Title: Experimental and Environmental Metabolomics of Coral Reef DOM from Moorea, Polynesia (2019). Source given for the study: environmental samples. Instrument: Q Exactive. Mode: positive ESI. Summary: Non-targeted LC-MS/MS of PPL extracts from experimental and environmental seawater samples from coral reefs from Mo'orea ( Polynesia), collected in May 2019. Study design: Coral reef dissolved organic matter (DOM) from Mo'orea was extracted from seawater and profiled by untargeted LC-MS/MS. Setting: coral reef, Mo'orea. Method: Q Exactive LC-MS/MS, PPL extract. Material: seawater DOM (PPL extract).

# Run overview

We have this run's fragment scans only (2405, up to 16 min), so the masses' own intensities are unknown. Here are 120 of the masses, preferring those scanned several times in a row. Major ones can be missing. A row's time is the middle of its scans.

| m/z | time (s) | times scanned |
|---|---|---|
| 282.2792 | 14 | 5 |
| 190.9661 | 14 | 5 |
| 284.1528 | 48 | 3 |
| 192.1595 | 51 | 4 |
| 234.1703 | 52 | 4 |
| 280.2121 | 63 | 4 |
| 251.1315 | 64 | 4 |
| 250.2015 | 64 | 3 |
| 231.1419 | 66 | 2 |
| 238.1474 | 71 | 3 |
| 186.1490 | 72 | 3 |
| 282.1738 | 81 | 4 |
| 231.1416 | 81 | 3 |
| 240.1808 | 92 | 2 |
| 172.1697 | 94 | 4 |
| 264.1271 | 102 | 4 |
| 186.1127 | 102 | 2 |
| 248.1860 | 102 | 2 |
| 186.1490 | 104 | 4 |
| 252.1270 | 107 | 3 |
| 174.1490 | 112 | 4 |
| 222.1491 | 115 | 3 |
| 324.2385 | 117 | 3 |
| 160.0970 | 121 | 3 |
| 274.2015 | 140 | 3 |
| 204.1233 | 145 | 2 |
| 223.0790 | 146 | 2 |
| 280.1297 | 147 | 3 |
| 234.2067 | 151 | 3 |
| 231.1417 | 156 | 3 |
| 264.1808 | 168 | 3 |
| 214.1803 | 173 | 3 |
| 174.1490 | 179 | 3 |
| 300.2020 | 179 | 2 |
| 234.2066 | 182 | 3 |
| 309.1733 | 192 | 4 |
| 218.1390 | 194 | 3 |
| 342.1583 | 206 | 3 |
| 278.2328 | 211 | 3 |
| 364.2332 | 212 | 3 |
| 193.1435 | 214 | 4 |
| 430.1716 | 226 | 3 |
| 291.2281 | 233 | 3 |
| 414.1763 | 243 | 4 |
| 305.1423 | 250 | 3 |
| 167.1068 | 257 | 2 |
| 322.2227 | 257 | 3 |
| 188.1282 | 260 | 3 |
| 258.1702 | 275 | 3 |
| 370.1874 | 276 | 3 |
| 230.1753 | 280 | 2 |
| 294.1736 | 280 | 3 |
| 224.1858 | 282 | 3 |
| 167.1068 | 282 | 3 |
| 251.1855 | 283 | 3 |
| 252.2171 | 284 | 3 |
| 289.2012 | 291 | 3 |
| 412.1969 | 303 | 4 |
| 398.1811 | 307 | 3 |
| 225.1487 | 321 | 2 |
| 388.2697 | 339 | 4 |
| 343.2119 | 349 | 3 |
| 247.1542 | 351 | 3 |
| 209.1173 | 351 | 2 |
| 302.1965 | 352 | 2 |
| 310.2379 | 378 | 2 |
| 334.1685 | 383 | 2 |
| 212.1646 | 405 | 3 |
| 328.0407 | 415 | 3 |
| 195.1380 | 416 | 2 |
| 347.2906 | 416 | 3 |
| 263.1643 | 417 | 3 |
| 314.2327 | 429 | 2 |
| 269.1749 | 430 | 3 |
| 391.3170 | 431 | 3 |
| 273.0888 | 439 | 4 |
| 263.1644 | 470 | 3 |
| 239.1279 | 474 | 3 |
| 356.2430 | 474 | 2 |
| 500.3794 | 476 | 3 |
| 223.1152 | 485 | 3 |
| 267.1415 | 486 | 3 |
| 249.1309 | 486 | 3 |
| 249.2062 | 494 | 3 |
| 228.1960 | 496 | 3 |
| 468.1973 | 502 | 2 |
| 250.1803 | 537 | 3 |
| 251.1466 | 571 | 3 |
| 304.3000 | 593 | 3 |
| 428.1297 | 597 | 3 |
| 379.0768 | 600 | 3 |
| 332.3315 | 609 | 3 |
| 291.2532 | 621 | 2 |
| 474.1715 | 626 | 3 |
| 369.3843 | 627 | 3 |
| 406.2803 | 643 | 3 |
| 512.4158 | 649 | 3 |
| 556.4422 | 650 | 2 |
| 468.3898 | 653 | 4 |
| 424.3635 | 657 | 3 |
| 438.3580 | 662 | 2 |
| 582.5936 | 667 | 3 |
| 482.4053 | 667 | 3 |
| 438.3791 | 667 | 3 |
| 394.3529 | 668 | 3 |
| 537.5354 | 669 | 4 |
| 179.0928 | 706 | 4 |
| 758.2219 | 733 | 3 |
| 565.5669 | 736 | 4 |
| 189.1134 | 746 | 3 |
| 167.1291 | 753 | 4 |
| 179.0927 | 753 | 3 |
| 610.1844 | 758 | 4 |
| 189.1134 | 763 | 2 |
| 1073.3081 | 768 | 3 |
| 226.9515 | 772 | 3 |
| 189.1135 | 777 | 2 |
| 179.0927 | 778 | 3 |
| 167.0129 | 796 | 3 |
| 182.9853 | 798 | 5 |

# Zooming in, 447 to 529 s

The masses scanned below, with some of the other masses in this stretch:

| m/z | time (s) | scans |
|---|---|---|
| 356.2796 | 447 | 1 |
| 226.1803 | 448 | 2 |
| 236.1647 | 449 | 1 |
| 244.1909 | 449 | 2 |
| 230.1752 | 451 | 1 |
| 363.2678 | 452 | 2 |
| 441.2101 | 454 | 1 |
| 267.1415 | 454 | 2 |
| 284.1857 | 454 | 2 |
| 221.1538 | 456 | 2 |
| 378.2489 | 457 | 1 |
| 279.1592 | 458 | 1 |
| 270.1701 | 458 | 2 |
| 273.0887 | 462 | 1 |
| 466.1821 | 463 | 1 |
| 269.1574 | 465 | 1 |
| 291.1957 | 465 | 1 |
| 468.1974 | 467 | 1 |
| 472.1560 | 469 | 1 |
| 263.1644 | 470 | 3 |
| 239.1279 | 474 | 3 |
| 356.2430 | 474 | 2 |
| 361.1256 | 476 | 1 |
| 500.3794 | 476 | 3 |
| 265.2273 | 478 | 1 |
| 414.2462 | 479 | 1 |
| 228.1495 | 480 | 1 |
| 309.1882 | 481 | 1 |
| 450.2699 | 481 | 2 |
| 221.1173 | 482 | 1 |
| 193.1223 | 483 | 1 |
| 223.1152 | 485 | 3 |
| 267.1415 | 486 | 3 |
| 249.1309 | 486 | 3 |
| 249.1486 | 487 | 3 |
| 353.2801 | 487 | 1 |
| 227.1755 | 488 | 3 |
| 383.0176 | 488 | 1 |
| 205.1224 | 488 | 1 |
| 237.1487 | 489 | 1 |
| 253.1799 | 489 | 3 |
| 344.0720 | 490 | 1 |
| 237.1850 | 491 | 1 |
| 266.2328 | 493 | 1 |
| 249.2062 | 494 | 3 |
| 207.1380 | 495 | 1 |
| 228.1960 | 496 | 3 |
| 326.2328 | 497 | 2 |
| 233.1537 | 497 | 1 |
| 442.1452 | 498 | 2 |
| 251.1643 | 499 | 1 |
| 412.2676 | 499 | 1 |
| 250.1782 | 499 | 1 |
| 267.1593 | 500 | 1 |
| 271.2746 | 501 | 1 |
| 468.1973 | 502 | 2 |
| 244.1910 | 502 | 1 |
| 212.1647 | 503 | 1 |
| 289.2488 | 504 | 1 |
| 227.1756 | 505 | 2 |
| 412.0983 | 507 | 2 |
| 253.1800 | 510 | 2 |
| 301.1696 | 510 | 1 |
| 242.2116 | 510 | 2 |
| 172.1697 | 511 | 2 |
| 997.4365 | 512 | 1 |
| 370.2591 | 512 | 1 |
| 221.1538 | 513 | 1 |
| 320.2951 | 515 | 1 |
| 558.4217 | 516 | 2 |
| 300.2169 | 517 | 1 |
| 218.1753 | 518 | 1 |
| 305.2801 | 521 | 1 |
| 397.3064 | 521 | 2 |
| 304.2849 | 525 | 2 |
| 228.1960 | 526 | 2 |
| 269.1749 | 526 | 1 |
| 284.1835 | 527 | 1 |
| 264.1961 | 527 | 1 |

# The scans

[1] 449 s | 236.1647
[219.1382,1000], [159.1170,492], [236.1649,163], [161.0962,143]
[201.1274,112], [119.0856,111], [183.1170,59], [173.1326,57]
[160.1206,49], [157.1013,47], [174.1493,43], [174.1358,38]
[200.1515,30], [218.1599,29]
Ion C14H22NO2+, likely [M+NH4]+ of C14H18O2; structure open.
Peak formulas, by exact mass: 119.0856 = C9H11+ loss of C5H11NO2; 157.1013 = C12H13+; 159.1170 = C12H15+ loss of C2H7NO2; 161.0962 = C11H13O+ loss of C3H9NO; 173.1326 = C13H17+ loss of CH5NO2; 183.1170 = C14H15+ loss of 2 H2O + NH3; 201.1274 = C14H17O+ loss of H2O + NH3; 219.1382 = C14H19O2+ loss of NH3; 236.1649 = C14H22NO2+ (precursor)

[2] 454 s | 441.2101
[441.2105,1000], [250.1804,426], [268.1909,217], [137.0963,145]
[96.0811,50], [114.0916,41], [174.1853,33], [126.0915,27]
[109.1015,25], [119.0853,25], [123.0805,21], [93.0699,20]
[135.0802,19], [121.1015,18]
Ion formula C20H34NaO9+; adduct and structure open. This ion alone may not settle the call.

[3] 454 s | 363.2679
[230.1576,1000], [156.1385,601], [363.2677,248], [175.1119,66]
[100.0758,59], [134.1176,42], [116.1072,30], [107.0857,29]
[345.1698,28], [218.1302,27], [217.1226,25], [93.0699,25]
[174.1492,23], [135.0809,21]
Small ions: 156.1385 C9H18NO+, 100.0758 C5H10NO+. Candidate ion formulas, none certain: C18H39N2O3S+, score 0.09. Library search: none.

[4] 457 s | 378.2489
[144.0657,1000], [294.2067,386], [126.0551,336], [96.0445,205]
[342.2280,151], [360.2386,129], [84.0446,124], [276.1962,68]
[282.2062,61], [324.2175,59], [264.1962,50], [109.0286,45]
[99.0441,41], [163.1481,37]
Ion formula C18H36NO7+; adduct and structure open.
Peak formulas, by exact mass: 84.0446 = C4H6NO+; 96.0445 = C5H6NO+; 99.0441 = C5H7O2+; 109.0286 = C6H5O2+; 126.0551 = C6H8NO2+; 144.0657 = C6H10NO3+; 264.1962 = C16H26NO2+; 276.1962 = C17H26NO2+; 282.2062 = C16H28NO3+; 294.2067 = C17H28NO3+; 324.2175 = C18H30NO4+ loss of 3 H2O; 342.2280 = C18H32NO5+ loss of 2 H2O; 360.2386 = C18H34NO6+ loss of H2O

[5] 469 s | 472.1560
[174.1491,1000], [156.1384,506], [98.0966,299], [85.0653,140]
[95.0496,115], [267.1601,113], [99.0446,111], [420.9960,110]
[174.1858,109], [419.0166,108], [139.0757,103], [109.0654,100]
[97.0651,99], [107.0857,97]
Small ions: 174.1858 C10H24NO+, 174.1491 C9H20NO2+, 156.1384 C9H18NO+, 139.0757 C8H11O2+, 109.0654 C7H9O+, 107.0857 C8H11+, 99.0446 C5H7O2+, 98.0966 C6H12N+, 97.0651 C6H9O+, 95.0496 C6H7O+, 85.0653 C5H9O+. Candidate ion formulas, none certain: C19H26N3O11+, score 0.42. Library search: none.

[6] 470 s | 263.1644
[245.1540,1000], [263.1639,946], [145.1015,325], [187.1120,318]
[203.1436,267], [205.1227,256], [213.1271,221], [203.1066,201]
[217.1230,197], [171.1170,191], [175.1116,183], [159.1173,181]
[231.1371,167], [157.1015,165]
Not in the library, but it fragments like parthenolide (C=C1C(=O)OC2C1CCC(C)=CCCC1(C)OC21) offset by +14.0157 = +CH2. (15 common, 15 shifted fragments) That gives C16H22O3 ([M+H]+). The formula is firmer than the structure.
Peak formulas, by exact mass: 145.1015 = C11H13+ loss of C5H10O3; 157.1015 = C12H13+ loss of C4H10O3; 159.1173 = C12H15+ loss of C4H8O3; 171.1170 = C13H15+ loss of C3H8O3; 175.1116 = C12H15O+ loss of C4H8O2; 187.1120 = C13H15O+ loss of C3H8O2; 203.1066 = C13H15O2+ loss of C3H8O; 203.1436 = C14H19O+ loss of C2H4O2; 205.1227 = C13H17O2+ loss of C3H6O; 213.1271 = C15H17O+; 217.1230 = C14H17O2+ loss of C2H6O; 245.1540 = C16H21O2+ loss of H2O; 263.1639 = C16H23O3+ (precursor)

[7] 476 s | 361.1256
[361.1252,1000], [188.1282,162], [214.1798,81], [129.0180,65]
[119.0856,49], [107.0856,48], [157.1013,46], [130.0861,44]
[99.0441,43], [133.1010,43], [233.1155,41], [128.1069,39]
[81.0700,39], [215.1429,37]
Ion formula probably C17H22NaO7+.
Peak formulas, by exact mass: 81.0700 = C6H9+; 99.0441 = C5H7O2+; 107.0856 = C8H11+; 119.0856 = C9H11+; 129.0180 = C5H5O4+; 133.1010 = C10H13+; 157.1013 = C12H13+; 215.1429 = C15H19O+ loss of C2H3NaO6; 233.1155 = C12H18NaO3+ loss of C5H4O4; 361.1252 = C17H22NaO7+ (precursor)

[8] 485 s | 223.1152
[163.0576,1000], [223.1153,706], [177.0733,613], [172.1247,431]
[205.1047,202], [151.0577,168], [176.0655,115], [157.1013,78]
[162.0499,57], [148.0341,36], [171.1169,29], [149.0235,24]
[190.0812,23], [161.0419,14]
Ion formula C13H19OS+; adduct and structure open. Class: Thiophenols.
Peak formulas, by exact mass: 151.0577 = C9H11S+ loss of C4H8O; 157.1013 = C12H13+; 163.0576 = C10H11S+ loss of C3H8O; 172.1247 = C13H16+•; 176.0655 = C11H12S+•; 177.0733 = C11H13S+ loss of C2H6O; 205.1047 = C13H17S+ loss of H2O; 223.1153 = C13H19OS+ (precursor)

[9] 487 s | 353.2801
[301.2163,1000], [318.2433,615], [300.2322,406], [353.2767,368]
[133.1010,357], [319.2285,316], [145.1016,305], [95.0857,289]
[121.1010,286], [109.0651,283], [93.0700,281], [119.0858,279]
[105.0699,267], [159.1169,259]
Precursor loses H2O + NH3 to 318.2433. Candidate ion formulas, none certain: C20H37N2O3+, score 0.87. The first would be C20H36N2O3 as [M+H]+. Assuming C20H37N2O3+: assigned product ions: 318.2433 C20H32NO2+, 300.2322 C20H30NO+, 159.1169 C12H15+, 145.1016 C11H13+, 133.1010 C10H13+, 121.1010 C9H13+, 119.0858 C9H11+, 109.0651 C7H9O+, 105.0699 C8H9+, 95.0857 C7H11+, 93.0700 C7H9+. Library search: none.

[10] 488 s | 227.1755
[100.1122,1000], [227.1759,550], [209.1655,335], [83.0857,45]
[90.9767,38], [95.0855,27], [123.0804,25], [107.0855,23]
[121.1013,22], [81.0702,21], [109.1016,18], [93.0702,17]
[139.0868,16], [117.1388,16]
Ion formula C12H23N2O2+; adduct and structure open.
Peak formulas, by exact mass: 83.0857 = C6H11+ loss of C6H12N2O2; 100.1122 = C6H14N+ loss of C6H9NO2; 209.1655 = C12H21N2O+ loss of H2O; 227.1759 = C12H23N2O2+ (precursor)

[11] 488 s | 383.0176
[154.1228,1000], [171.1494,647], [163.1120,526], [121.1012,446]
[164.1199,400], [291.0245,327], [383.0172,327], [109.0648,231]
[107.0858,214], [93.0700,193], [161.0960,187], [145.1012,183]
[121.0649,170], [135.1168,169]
Small ions: 171.1494 C9H19N2O+, 163.1120 C11H15O+, 154.1228 C9H16NO+, 145.1012 C11H13+, 135.1168 C10H15+, 121.1012 C9H13+, 121.0649 C8H9O+, 109.0648 C7H9O+, 107.0858 C8H11+, 93.0700 C7H9+. No formula scored well. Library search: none.

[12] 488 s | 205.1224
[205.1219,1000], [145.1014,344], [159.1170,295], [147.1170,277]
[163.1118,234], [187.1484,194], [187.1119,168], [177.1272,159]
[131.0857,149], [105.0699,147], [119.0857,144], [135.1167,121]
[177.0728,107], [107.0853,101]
Ion formula C13H17O2+; adduct and structure open.
Peak formulas, by exact mass: 105.0699 = C8H9+ loss of C5H8O2; 107.0853 = C8H11+ loss of C5H6O2; 119.0857 = C9H11+ loss of C4H6O2; 131.0857 = C10H11+ loss of C3H6O2; 135.1167 = C10H15+ loss of C3H2O2; 145.1014 = C11H13+ loss of C2H4O2; 147.1170 = C11H15+ loss of C2H2O2; 159.1170 = C12H15+ loss of CH2O2; 163.1118 = C11H15O+ loss of C2H2O; 177.1272 = C12H17O+ loss of CO; 187.1119 = C13H15O+ loss of H2O; 205.1219 = C13H17O2+ (precursor)

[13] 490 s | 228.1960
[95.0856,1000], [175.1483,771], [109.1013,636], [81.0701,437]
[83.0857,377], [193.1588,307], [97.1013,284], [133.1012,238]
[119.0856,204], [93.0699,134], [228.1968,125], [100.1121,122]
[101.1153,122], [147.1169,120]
Ion formula C13H26NO2+; adduct and structure open. Class: Fatty Acyls.
Peak formulas, by exact mass: 81.0701 = C6H9+ loss of C7H17NO2; 83.0857 = C6H11+ loss of C7H15NO2; 93.0699 = C7H9+; 95.0856 = C7H11+ loss of C6H15NO2; 97.1013 = C7H13+ loss of C6H13NO2; 100.1121 = C6H14N+ loss of C7H12O2; 109.1013 = C8H13+ loss of C5H13NO2; 119.0856 = C9H11+; 133.1012 = C10H13+; 147.1169 = C11H15+; 175.1483 = C13H19+ loss of 2 H2O + NH3; 193.1588 = C13H21O+ loss of H2O + NH3; 228.1968 = C13H26NO2+ (precursor)

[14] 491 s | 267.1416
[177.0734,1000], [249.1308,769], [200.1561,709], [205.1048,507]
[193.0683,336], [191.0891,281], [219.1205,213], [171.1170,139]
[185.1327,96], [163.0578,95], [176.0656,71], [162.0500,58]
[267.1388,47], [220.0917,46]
Ion formula C15H23O2S+; adduct and structure open.
Peak formulas, by exact mass: 163.0578 = C10H11S+ loss of C5H12O2; 171.1170 = C13H15+; 177.0734 = C11H13S+ loss of C4H10O2; 185.1327 = C14H17+; 191.0891 = C12H15S+ loss of C3H8O2; 193.0683 = C11H13OS+ loss of C4H10O; 200.1561 = C15H20+•; 205.1048 = C13H17S+ loss of C2H6O2; 219.1205 = C14H19S+ loss of CH4O2; 249.1308 = C15H21OS+ loss of H2O; 267.1388 = C15H23O2S+ (precursor)

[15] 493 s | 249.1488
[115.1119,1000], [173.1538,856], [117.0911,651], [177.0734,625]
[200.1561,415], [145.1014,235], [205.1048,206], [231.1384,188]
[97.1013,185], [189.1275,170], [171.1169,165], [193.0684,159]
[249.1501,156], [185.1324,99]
Ion formula C15H21O3+; adduct and structure open.
Peak formulas, by exact mass: 97.1013 = C7H13+ loss of C8H8O3; 115.1119 = C7H15O+ loss of C8H6O2; 117.0911 = C6H13O2+ loss of C9H8O; 145.1014 = C11H13+ loss of C4H8O3; 171.1169 = C13H15+ loss of C2H6O3; 185.1324 = C14H17+ loss of CH2O2 + H2O; 189.1275 = C13H17O+ loss of C2H4O2; 231.1384 = C15H19O2+ loss of H2O; 249.1501 = C15H21O3+ (precursor)

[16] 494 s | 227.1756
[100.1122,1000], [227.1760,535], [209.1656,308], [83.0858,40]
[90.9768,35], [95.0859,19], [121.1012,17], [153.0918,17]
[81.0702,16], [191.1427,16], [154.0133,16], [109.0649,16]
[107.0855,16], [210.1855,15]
Ion formula C12H23N2O2+; adduct and structure open.
Peak formulas, by exact mass: 100.1122 = C6H14N+ loss of C6H9NO2; 209.1656 = C12H21N2O+ loss of H2O; 227.1760 = C12H23N2O2+ (precursor)

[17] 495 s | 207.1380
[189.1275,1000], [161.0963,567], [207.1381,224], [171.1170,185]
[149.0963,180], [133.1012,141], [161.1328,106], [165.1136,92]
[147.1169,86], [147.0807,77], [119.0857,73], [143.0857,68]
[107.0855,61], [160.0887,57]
Ion C13H19O2+, likely [M+H]+ of C13H18O2; structure open.
Peak formulas, by exact mass: 107.0855 = C8H11+ loss of C5H8O2; 119.0857 = C9H11+ loss of C4H8O2; 133.1012 = C10H13+ loss of C3H6O2; 143.0857 = C11H11+; 147.0807 = C10H11O+ loss of C3H8O; 147.1169 = C11H15+ loss of C2H4O2; 149.0963 = C10H13O+ loss of C3H6O; 161.0963 = C11H13O+ loss of C2H6O; 161.1328 = C12H17+ loss of CH2O2; 171.1170 = C13H15+ loss of 2 H2O; 189.1275 = C13H17O+ loss of H2O; 207.1381 = C13H19O2+ (precursor)

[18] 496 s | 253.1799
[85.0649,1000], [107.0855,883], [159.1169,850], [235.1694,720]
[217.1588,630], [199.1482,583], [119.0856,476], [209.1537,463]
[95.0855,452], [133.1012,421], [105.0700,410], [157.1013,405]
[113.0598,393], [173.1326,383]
Ion formula C15H25O3+; adduct and structure open.
Peak formulas, by exact mass: 85.0649 = C5H9O+ loss of C10H16O2; 95.0855 = C7H11+ loss of C8H14O3; 105.0700 = C8H9+ loss of C7H16O3; 107.0855 = C8H11+ loss of C7H14O3; 113.0598 = C6H9O2+ loss of C9H16O; 119.0856 = C9H11+ loss of C6H14O3; 133.1012 = C10H13+ loss of C5H12O3; 157.1013 = C12H13+; 159.1169 = C12H15+; 173.1326 = C13H17+; 199.1482 = C15H19+ loss of 3 H2O; 209.1537 = C13H21O2+ loss of C2H4O; 217.1588 = C15H21O+ loss of 2 H2O; 235.1694 = C15H23O2+ loss of H2O

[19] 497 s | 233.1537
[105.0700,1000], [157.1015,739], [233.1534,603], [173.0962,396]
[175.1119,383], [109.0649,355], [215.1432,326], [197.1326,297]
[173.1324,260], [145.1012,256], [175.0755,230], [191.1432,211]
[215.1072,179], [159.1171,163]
Ion formula C15H21O2+; adduct and structure open.
Peak formulas, by exact mass: 105.0700 = C8H9+ loss of C7H12O2; 109.0649 = C7H9O+ loss of C8H12O; 145.1012 = C11H13+ loss of C4H8O2; 157.1015 = C12H13+ loss of C3H8O2; 159.1171 = C12H15+ loss of C3H6O2; 173.0962 = C12H13O+ loss of C3H8O; 173.1324 = C13H17+ loss of C2H4O2; 175.0755 = C11H11O2+ loss of C4H10; 175.1119 = C12H15O+ loss of C3H6O; 191.1432 = C13H19O+ loss of C2H2O; 197.1326 = C15H17+ loss of 2 H2O; 215.1432 = C15H19O+ loss of H2O; 233.1534 = C15H21O2+ (precursor)

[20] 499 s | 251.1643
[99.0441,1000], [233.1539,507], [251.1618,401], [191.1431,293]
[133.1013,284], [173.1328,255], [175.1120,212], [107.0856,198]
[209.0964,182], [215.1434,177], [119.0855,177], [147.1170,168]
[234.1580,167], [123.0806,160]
Ion C15H23O3+, likely [M+H]+ of C15H22O3; structure open.
Peak formulas, by exact mass: 99.0441 = C5H7O2+ loss of C10H16O; 107.0856 = C8H11+ loss of C7H12O3; 119.0855 = C9H11+ loss of C6H12O3; 123.0806 = C8H11O+ loss of C7H12O2; 133.1013 = C10H13+ loss of C5H10O3; 147.1170 = C11H15+ loss of C4H8O3; 173.1328 = C13H17+ loss of C2H6O3; 175.1120 = C12H15O+ loss of C3H8O2; 191.1431 = C13H19O+ loss of C2H4O2; 215.1434 = C15H19O+ loss of 2 H2O; 233.1539 = C15H21O2+ loss of H2O; 251.1618 = C15H23O3+ (precursor)

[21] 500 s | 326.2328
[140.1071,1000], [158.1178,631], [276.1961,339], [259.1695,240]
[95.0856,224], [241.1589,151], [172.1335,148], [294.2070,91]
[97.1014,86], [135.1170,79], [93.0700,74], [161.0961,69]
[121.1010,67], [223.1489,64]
Ion formula C18H32NO4+; adduct and structure open.
Peak formulas, by exact mass: 93.0700 = C7H9+; 95.0856 = C7H11+; 97.1014 = C7H13+; 121.1010 = C9H13+; 135.1170 = C10H15+ loss of C8H17NO4; 140.1071 = C8H14NO+ loss of C10H18O3; 158.1178 = C8H16NO2+ loss of C10H16O2; 161.0961 = C11H13O+; 172.1335 = C9H18NO2+ loss of C9H14O2; 223.1489 = C17H19+; 241.1589 = C17H21O+; 259.1695 = C17H23O2+; 276.1961 = C17H26NO2+; 294.2070 = C17H28NO3+ loss of CH4O

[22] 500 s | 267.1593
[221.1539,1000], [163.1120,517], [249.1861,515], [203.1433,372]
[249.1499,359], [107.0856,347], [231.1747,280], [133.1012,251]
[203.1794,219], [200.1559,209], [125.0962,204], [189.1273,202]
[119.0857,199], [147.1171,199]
Ion formula C15H23O4+; adduct and structure open.
Peak formulas, by exact mass: 107.0856 = C8H11+ loss of C7H12O4; 119.0857 = C9H11+ loss of C6H12O4; 125.0962 = C8H13O+ loss of C7H10O3; 133.1012 = C10H13+ loss of C5H10O4; 147.1171 = C11H15+ loss of C4H8O4; 163.1120 = C11H15O+ loss of C4H8O3; 189.1273 = C13H17O+ loss of C2H6O3; 203.1433 = C14H19O+ loss of CH2O2 + H2O; 221.1539 = C14H21O2+ loss of CH2O2

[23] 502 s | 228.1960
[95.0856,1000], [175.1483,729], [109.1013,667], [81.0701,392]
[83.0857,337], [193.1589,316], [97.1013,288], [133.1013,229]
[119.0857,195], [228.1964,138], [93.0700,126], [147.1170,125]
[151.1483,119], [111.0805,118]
Ion formula C13H26NO2+; adduct and structure open. Class: Fatty Acyls.
Peak formulas, by exact mass: 81.0701 = C6H9+ loss of C7H17NO2; 83.0857 = C6H11+ loss of C7H15NO2; 93.0700 = C7H9+; 95.0856 = C7H11+ loss of C6H15NO2; 97.1013 = C7H13+ loss of C6H13NO2; 109.1013 = C8H13+ loss of C5H13NO2; 111.0805 = C7H11O+ loss of C6H15NO; 119.0857 = C9H11+; 133.1013 = C10H13+; 147.1170 = C11H15+; 151.1483 = C11H19+ loss of C2H7NO2; 175.1483 = C13H19+ loss of 2 H2O + NH3; 193.1589 = C13H21O+ loss of H2O + NH3; 228.1964 = C13H26NO2+ (precursor)

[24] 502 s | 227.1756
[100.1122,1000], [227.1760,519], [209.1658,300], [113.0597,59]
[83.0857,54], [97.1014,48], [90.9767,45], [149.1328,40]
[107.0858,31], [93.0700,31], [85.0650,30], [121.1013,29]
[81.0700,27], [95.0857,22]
Ion formula C12H23N2O2+; adduct and structure open.
Peak formulas, by exact mass: 83.0857 = C6H11+ loss of C6H12N2O2; 97.1014 = C7H13+ loss of C5H10N2O2; 100.1122 = C6H14N+ loss of C6H9NO2; 113.0597 = C6H9O2+ loss of C6H14N2; 209.1658 = C12H21N2O+ loss of H2O; 227.1760 = C12H23N2O2+ (precursor)

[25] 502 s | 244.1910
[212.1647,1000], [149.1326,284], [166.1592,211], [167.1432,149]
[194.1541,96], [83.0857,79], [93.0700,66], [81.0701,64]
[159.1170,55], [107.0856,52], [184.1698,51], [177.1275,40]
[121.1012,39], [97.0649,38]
Ion formula C13H26NO3+; adduct and structure open. Class: Fatty Acyls.
Peak formulas, by exact mass: 81.0701 = C6H9+ loss of C7H17NO3; 83.0857 = C6H11+ loss of C7H15NO3; 93.0700 = C7H9+; 107.0856 = C8H11+; 149.1326 = C11H17+; 159.1170 = C12H15+; 166.1592 = C11H20N+ loss of C2H6O3; 167.1432 = C11H19O+ loss of C2H7NO2; 184.1698 = C11H22NO+ loss of C2H4O2; 194.1541 = C12H20NO+; 212.1647 = C12H22NO2+ loss of CH4O

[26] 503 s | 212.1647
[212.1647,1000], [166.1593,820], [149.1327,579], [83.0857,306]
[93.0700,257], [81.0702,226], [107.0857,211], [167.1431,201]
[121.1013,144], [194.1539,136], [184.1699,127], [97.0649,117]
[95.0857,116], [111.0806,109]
Ion formula C12H22NO2+; adduct and structure open.
Peak formulas, by exact mass: 81.0702 = C6H9+ loss of C6H13NO2; 83.0857 = C6H11+ loss of C6H11NO2; 93.0700 = C7H9+ loss of C5H13NO2; 95.0857 = C7H11+ loss of C5H11NO2; 97.0649 = C6H9O+ loss of C6H13NO; 107.0857 = C8H11+ loss of C4H11NO2; 111.0806 = C7H11O+ loss of C5H11NO; 121.1013 = C9H13+ loss of C3H9NO2; 149.1327 = C11H17+ loss of CH5NO2; 166.1593 = C11H20N+ loss of CH2O2; 167.1431 = C11H19O+ loss of CH3NO; 184.1699 = C11H22NO+ loss of CO; 194.1539 = C12H20NO+ loss of H2O; 212.1647 = C12H22NO2+ (precursor)

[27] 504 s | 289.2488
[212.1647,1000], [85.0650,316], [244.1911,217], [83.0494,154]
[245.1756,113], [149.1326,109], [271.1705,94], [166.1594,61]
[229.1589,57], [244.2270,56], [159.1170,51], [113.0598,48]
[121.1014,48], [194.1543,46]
Ion formula probably C15H33N2O3+.
Peak formulas, by exact mass: 83.0494 = C5H7O+; 85.0650 = C5H9O+; 113.0598 = C6H9O2+; 121.1014 = C9H13+; 149.1326 = C11H17+; 194.1543 = C12H20NO+; 212.1647 = C12H22NO2+; 244.1911 = C13H26NO3+ loss of C2H7N; 244.2270 = C14H30NO2+ loss of CH3NO

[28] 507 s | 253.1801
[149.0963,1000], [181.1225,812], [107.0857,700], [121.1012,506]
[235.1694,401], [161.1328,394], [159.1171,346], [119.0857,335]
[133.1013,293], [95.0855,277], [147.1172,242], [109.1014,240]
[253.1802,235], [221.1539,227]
Ion C15H25O3+, likely [M+H]+ of C15H24O3; structure open.
Peak formulas, by exact mass: 95.0855 = C7H11+ loss of C8H14O3; 107.0857 = C8H11+ loss of C7H14O3; 109.1014 = C8H13+ loss of C7H12O3; 119.0857 = C9H11+ loss of C6H14O3; 121.1012 = C9H13+ loss of C6H12O3; 133.1013 = C10H13+ loss of C5H12O3; 147.1172 = C11H15+ loss of C4H10O3; 149.0963 = C10H13O+ loss of C5H12O2; 159.1171 = C12H15+; 161.1328 = C12H17+ loss of C3H8O3; 181.1225 = C11H17O2+ loss of C4H8O; 221.1539 = C14H21O2+ loss of CH4O; 235.1694 = C15H23O2+ loss of H2O; 253.1802 = C15H25O3+ (precursor)

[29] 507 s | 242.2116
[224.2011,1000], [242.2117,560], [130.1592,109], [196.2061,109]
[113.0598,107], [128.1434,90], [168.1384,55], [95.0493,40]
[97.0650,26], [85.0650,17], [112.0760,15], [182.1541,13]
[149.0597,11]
Ion C14H28NO2+, likely [M+H]+ of C14H27NO2; structure open.
Peak formulas, by exact mass: 95.0493 = C6H7O+; 113.0598 = C6H9O2+ loss of C8H19N; 128.1434 = C8H18N+ loss of C6H10O2; 130.1592 = C8H20N+ loss of C6H8O2; 168.1384 = C10H18NO+ loss of C4H10O; 196.2061 = C13H26N+ loss of CH2O2; 224.2011 = C14H26NO+ loss of H2O; 242.2117 = C14H28NO2+ (precursor)

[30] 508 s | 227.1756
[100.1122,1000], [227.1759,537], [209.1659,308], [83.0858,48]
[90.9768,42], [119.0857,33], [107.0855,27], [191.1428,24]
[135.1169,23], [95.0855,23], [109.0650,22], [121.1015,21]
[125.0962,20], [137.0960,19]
Ion formula C12H23N2O2+; adduct and structure open.
Peak formulas, by exact mass: 83.0858 = C6H11+ loss of C6H12N2O2; 100.1122 = C6H14N+ loss of C6H9NO2; 209.1659 = C12H21N2O+ loss of H2O; 227.1759 = C12H23N2O2+ (precursor)

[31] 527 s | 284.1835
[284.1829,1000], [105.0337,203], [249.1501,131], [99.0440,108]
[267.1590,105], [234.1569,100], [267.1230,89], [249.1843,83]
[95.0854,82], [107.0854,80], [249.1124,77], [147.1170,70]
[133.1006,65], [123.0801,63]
Ion formula probably C13H27NNaO4+. This ion alone may not settle the call.
Peak formulas, by exact mass: 95.0854 = C7H11+; 99.0440 = C5H7O2+; 105.0337 = C7H5O+; 107.0854 = C8H11+; 123.0801 = C8H11O+; 133.1006 = C10H13+; 147.1170 = C11H15+; 284.1829 = C13H27NNaO4+ (precursor)

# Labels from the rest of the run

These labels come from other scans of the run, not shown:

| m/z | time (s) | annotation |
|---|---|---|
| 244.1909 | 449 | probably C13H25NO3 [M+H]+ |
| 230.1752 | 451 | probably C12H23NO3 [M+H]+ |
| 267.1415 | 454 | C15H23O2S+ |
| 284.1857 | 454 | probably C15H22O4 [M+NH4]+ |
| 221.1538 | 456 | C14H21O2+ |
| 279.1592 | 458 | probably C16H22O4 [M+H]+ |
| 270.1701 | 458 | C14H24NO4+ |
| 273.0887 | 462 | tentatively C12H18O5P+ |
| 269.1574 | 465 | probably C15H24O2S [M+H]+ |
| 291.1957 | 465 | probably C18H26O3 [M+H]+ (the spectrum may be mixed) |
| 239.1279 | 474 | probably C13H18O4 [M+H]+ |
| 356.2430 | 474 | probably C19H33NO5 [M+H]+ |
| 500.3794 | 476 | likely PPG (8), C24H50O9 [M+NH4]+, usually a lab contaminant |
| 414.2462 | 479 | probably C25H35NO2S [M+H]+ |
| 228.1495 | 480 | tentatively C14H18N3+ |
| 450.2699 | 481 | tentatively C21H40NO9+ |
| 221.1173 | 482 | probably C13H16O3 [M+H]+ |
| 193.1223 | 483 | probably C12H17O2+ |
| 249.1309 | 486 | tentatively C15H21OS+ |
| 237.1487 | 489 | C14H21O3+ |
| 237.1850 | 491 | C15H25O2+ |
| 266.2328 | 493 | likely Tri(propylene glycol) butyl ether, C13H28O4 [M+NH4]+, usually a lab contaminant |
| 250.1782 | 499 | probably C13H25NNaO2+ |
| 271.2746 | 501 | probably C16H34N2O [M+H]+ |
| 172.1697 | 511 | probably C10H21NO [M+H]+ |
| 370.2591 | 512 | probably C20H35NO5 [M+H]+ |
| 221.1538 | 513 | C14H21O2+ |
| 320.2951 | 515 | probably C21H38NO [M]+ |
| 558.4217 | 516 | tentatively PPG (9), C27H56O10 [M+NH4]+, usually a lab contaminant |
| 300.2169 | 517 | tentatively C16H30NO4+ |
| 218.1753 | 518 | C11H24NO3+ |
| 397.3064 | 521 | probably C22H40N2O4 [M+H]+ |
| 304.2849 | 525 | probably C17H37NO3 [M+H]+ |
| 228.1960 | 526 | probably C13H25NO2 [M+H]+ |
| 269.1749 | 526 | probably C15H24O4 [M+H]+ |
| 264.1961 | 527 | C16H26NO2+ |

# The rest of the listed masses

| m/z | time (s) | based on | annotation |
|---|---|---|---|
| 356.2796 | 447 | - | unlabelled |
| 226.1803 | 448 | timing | probably [M+H-H2O]+ of the molecule that gives 244.1909 (C13H25NO3) |
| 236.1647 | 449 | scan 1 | probably C14H18O2 [M+NH4]+ |
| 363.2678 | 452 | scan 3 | unlabelled |
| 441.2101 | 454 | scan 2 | probably C20H34NaO9+ |
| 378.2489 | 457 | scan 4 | C18H36NO7+ |
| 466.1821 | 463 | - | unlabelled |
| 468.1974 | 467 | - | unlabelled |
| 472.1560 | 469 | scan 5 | unlabelled |
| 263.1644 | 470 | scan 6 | probably C16H22O3 [M+H]+ |
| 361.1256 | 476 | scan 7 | tentatively C17H22NaO7+ |
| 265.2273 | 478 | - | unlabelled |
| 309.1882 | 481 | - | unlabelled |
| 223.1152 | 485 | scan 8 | C13H19OS+ |
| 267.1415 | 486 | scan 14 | C15H23O2S+ |
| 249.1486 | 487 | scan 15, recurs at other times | C15H21O3+ (perhaps background, or a peak's tail) |
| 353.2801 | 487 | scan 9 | unlabelled |
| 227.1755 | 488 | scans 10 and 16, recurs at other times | C12H23N2O2+ (perhaps background, or a peak's tail) |
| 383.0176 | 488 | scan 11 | unlabelled |
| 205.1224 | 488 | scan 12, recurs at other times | C13H17O2+ (perhaps background, or a peak's tail) |
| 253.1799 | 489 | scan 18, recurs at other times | C15H25O3+ (perhaps background, or a peak's tail) |
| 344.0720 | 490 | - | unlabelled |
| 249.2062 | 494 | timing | probably [M+H]+ of the molecule that gives 266.2328 (likely Tri(propylene glycol) butyl ether), usually a lab contaminant |
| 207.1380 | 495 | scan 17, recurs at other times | probably C13H18O2 [M+H]+ (perhaps background, or a peak's tail) |
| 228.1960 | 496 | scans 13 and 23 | C13H26NO2+ |
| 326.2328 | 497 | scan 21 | C18H32NO4+ |
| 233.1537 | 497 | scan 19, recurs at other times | C15H21O2+ (perhaps background, or a peak's tail) |
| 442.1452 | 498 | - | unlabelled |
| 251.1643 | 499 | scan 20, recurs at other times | probably C15H22O3 [M+H]+ (perhaps background, or a peak's tail) |
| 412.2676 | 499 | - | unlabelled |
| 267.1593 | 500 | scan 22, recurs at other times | C15H23O4+ (perhaps background, or a peak's tail) |
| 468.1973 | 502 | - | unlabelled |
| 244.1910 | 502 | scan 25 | C13H26NO3+ |
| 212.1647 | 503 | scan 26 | C12H22NO2+ |
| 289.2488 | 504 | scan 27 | tentatively C15H33N2O3+ |
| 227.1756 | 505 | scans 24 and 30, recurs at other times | C12H23N2O2+ (perhaps background, or a peak's tail) |
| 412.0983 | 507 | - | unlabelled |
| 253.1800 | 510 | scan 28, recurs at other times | probably C15H24O3 [M+H]+ (perhaps background, or a peak's tail) |
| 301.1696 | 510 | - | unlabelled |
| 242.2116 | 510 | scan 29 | probably C14H27NO2 [M+H]+ |
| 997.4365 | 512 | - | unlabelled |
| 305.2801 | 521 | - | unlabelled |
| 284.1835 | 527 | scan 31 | tentatively C13H27NNaO4+ |

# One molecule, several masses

- At 449 s, 2 masses probably come from one molecule, C13H25NO3: 244.1909 [M+H]+ and 226.1803 [M+H-H2O]+.
- At 493 s, 2 masses probably come from one molecule, likely Tri(propylene glycol) butyl ether (C13H28O4), usually a lab contaminant: 266.2328 [M+NH4]+ and 249.2062 [M+H]+.